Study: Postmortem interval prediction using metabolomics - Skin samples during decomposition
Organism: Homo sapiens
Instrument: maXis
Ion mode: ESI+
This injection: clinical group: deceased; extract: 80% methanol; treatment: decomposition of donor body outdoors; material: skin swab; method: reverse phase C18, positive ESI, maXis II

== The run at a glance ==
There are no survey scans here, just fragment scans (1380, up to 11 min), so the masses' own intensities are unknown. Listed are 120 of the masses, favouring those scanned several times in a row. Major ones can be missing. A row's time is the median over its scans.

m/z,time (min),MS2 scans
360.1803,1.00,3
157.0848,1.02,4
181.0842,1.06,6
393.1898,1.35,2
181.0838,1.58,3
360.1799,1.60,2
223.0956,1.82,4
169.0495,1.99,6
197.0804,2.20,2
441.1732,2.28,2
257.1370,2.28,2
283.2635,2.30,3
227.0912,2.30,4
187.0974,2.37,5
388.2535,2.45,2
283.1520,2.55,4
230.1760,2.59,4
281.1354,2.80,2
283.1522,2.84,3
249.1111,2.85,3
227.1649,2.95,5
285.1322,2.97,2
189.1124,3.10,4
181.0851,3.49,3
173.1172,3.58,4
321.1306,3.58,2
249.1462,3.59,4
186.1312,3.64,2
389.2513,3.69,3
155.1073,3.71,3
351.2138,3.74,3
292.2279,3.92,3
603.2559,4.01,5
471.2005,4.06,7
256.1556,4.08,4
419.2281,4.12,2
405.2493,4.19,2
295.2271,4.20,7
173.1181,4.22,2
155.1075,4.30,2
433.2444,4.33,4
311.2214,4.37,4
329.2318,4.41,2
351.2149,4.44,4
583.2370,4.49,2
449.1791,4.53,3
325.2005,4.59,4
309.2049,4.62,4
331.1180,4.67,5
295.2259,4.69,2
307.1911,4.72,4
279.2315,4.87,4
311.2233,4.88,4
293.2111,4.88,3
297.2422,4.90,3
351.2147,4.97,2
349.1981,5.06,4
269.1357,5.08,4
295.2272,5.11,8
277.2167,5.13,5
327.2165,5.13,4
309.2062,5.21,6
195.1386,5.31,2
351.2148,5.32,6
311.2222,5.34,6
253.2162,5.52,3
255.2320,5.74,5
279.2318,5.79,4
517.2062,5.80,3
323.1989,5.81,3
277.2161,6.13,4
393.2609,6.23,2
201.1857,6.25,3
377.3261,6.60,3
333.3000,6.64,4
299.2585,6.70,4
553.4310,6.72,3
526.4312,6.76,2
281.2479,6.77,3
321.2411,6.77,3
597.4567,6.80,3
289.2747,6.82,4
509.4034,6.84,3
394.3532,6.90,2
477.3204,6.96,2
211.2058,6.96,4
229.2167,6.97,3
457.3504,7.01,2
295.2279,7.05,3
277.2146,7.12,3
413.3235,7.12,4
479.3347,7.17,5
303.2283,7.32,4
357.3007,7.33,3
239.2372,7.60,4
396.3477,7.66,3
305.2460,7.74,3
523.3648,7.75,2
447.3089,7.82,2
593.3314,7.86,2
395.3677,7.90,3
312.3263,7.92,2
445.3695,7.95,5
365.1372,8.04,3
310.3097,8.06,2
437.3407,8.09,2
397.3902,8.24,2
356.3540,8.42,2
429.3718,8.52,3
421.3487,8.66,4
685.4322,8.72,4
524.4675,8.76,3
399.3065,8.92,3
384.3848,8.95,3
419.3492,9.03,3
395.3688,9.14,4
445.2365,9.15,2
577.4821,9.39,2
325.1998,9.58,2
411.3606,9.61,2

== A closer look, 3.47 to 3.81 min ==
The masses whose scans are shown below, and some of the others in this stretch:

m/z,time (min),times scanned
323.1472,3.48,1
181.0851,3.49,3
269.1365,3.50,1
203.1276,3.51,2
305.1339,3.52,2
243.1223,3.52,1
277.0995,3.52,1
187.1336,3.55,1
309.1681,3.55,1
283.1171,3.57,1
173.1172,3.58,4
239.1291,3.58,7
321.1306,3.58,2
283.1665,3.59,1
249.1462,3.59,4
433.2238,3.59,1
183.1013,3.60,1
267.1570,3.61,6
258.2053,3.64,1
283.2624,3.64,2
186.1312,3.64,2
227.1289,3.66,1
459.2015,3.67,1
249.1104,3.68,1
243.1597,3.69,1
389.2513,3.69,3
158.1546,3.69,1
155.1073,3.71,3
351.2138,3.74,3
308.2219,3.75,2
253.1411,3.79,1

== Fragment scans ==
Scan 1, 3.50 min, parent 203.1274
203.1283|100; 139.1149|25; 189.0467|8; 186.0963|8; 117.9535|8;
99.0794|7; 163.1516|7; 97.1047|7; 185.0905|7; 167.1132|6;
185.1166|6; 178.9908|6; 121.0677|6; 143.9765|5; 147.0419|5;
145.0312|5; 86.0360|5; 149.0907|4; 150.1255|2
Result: Mass differences fit H2O to 185.1166. The ion is C10H19O4+. This scan alone may not settle the call.

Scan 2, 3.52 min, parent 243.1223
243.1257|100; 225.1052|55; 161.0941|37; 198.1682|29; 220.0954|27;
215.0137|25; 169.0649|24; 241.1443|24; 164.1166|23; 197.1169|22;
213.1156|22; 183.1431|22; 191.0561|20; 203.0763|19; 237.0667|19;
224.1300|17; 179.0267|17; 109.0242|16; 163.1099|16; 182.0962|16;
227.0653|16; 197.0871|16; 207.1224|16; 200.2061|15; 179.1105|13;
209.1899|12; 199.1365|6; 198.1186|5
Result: Mass differences fit CH2O2 to 197.1169. Ion formula probably C12H19O5+. This scan alone may not settle the call. Some main peaks are unassigned, so the spectrum may be mixed.

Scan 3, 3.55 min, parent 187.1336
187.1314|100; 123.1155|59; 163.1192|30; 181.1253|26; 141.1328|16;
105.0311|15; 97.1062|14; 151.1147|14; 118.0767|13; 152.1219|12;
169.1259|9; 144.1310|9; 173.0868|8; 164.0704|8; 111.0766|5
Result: The ion is C10H19O3+. This scan alone may not settle the call.

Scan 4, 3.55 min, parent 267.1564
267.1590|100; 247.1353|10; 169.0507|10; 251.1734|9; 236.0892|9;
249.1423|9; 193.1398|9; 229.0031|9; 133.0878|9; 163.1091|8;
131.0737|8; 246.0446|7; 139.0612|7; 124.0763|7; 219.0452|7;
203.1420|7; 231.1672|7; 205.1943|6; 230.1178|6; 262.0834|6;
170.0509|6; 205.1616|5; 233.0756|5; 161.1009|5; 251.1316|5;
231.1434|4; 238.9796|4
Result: Mass differences fit CH2O2 + H2O to 203.1420. Ion formula probably C15H23O4+. This scan alone may not settle the call.

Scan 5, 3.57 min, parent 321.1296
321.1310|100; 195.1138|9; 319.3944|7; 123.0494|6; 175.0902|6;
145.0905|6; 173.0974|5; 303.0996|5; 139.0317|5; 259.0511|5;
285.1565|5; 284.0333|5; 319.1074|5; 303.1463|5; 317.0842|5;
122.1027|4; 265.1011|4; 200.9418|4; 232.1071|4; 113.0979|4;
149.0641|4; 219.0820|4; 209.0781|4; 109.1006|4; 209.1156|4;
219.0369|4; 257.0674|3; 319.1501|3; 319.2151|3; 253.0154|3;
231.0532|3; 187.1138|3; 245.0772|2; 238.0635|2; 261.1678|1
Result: Mass differences fit HCl to 285.1565. Fragments with one fitting formula: 113.0979 C7H13O+. No confident formula. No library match.

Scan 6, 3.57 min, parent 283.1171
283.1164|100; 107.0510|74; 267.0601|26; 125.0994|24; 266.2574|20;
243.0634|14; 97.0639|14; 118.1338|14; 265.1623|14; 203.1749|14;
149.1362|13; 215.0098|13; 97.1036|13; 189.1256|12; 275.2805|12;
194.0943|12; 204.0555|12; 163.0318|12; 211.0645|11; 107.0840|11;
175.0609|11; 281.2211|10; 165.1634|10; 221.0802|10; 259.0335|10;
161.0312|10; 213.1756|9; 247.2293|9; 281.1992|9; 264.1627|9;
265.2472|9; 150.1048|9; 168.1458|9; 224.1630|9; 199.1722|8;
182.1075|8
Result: Mass differences fit C6H8O6 to 107.0840. Ion formula probably C12H20NaO6+. Another ion of the same compound would help confirm this. Some main peaks are unassigned, so the spectrum may be mixed.

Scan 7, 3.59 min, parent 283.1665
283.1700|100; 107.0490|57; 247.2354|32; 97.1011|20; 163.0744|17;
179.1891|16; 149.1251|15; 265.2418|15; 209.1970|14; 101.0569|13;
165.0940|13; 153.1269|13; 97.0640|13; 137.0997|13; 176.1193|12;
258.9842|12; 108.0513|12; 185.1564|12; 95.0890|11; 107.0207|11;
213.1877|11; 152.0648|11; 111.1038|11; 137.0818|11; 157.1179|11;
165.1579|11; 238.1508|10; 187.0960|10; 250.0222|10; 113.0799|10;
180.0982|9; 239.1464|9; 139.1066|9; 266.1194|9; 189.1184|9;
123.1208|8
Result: Ion formula probably C19H23O2+. This scan alone may not settle the call.

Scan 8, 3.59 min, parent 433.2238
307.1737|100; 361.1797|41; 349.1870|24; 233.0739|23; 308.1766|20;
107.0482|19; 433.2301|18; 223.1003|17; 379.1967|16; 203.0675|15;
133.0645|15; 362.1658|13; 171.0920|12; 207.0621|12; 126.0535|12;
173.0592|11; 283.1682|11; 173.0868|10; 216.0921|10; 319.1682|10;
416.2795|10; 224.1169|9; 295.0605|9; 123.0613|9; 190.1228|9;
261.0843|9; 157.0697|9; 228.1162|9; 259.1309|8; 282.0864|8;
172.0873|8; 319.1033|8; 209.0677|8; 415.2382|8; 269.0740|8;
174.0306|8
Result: Mass differences fit 3 H2O to 379.1967. C24H33O7+; most likely C24H32O7 as [M+H]+. No structure assigned. This scan alone may not settle the call.

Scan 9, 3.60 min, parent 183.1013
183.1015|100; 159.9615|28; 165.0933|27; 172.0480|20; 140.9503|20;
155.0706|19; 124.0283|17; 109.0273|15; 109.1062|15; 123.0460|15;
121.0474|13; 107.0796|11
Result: Mass differences fit C2H4 to 155.0706. Ion formula probably C10H15O3+. This scan alone may not settle the call.

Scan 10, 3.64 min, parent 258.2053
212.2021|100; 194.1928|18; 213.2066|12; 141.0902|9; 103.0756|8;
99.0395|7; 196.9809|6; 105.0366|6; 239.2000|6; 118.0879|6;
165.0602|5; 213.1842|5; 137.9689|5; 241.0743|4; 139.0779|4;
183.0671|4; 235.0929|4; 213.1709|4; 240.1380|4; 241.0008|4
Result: Mass differences fit CH2O2 to 212.2021. Ion formula probably C14H28NO3+.
Possible structures for C14H27NO3 [M+H]+ (probability): 4-hydroxy-1-nonylpyrrolidine-2-carboxylic acid, CCCCCCCCCN1CC(O)CC1C(=O)O 0.17; other 0.83

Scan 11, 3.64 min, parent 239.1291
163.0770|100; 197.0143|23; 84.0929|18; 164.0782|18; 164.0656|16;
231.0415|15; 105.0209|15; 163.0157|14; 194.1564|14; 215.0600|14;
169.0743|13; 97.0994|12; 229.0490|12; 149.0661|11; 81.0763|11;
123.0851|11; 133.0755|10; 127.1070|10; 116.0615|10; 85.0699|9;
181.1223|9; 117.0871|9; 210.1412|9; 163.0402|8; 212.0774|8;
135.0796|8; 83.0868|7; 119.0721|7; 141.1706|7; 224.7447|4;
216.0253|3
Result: The ion is C13H19O4+. This scan alone may not settle the call. Some main peaks are unassigned, so the spectrum may be mixed.

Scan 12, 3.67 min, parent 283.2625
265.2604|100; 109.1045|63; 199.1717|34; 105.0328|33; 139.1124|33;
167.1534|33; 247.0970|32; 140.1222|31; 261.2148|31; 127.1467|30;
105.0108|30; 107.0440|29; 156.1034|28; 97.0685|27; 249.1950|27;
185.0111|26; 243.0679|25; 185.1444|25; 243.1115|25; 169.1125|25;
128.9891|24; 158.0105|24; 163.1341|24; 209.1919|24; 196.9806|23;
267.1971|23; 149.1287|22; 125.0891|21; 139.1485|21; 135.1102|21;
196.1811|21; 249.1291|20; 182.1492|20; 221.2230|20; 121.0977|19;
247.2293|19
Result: Ion formula probably C18H35O2+. Some main peaks are unassigned, so the spectrum may be mixed.

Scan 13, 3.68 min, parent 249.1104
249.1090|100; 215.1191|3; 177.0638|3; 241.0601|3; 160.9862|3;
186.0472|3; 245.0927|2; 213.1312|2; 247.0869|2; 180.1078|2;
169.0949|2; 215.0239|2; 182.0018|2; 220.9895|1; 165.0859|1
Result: Ion formula probably C12H18NaO4+. Another ion of the same compound would help confirm this.

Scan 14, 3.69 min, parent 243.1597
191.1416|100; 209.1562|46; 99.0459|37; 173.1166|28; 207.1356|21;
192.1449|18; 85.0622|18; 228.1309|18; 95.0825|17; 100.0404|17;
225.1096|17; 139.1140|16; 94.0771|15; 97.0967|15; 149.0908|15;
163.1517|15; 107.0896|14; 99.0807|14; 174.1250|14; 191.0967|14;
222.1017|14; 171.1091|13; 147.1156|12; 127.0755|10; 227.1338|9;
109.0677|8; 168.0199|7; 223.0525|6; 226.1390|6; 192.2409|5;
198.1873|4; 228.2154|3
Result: Ion formula probably C13H23O4+. This scan alone may not settle the call. Some main peaks are unassigned, so the spectrum may be mixed.

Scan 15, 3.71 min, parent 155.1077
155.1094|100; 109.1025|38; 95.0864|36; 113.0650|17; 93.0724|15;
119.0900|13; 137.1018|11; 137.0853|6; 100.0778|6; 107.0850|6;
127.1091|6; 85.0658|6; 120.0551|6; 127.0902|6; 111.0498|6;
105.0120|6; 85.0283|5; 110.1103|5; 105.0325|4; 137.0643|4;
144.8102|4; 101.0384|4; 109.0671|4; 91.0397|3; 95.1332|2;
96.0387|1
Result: Mass differences fit CH2O2 to 109.1025, C2H4O2 to 95.0864. Fragments with one fitting formula: 109.1025 C8H13+, 95.0864 C7H11+. No confident formula. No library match.

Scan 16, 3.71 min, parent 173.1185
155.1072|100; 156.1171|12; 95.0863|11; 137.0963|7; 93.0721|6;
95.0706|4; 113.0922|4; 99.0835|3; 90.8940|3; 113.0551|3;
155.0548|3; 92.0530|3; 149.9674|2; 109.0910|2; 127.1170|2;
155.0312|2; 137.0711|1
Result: Mass differences fit H2O to 155.1072. C9H17O3+; most likely C9H16O3 as [M+H]+. No structure assigned. This scan alone may not settle the call.
Possible structures for C9H16O3 [M+H]+ (probability): Hexacyclonate, O=C(O)CC1(CO)CCCCC1 0.20; 6-(2-hydroxybutyl)oxan-2-one, CCC(O)CC1CCCC(=O)O1 0.07; FA 9:1+1O, O=CCCCCCCCC(=O)O 0.07; 8-oxo-nonanoic acid, CC(=O)CCCCCCC(=O)O 0.06; other 0.60

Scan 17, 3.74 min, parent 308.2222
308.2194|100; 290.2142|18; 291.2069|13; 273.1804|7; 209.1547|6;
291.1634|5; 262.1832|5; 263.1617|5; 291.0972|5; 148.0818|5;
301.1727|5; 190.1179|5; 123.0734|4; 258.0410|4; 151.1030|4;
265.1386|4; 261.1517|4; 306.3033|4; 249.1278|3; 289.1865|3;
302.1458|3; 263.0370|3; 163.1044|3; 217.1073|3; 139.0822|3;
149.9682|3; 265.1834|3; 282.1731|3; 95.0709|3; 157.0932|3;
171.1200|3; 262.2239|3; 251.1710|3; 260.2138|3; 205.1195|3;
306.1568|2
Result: Mass differences fit H2O to 290.2142, C2H6O to 262.1832. Ion formula probably C18H30NO3+. This scan alone may not settle the call.

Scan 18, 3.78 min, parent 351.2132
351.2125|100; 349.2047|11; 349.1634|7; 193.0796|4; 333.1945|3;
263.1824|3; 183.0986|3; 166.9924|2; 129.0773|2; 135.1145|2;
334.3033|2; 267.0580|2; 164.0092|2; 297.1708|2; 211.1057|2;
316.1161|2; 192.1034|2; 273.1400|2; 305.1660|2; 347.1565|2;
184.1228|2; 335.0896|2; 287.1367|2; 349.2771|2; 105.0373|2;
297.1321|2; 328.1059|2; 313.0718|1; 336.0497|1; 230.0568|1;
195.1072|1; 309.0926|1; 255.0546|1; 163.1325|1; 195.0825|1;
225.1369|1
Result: Ion formula probably C18H32NaO5+. This scan alone may not settle the call.

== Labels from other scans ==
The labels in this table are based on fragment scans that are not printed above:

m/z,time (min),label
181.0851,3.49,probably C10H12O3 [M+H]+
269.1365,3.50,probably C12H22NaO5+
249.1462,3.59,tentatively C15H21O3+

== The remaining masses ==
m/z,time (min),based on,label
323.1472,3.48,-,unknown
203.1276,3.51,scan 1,probably C10H19O4+
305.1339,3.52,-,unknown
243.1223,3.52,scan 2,tentatively C12H19O5+ (the spectrum may be mixed)
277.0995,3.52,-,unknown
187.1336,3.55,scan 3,probably C10H19O3+
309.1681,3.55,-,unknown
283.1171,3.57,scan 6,tentatively C12H20NaO6+ (the spectrum may be mixed)
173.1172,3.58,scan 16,probably C9H16O3 [M+H]+
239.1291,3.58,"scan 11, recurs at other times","probably C13H19O4+ (the spectrum may be mixed) (perhaps background, or a peak's tail)"
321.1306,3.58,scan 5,unknown
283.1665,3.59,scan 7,tentatively C19H23O2+
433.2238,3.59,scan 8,probably C24H32O7 [M+H]+
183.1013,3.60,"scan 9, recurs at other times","tentatively C10H15O3+ (perhaps background, or a peak's tail)"
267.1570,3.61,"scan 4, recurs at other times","tentatively C15H23O4+ (perhaps background, or a peak's tail)"
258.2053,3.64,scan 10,tentatively C14H28NO3+
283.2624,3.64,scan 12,tentatively C18H35O2+ (the spectrum may be mixed)
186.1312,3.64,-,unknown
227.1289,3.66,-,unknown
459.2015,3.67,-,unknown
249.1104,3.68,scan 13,tentatively C12H18NaO4+
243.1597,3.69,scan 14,tentatively C13H23O4+ (the spectrum may be mixed)
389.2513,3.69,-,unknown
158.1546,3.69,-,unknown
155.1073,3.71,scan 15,unknown
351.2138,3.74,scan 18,tentatively C18H32NaO5+
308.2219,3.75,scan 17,tentatively C18H30NO3+
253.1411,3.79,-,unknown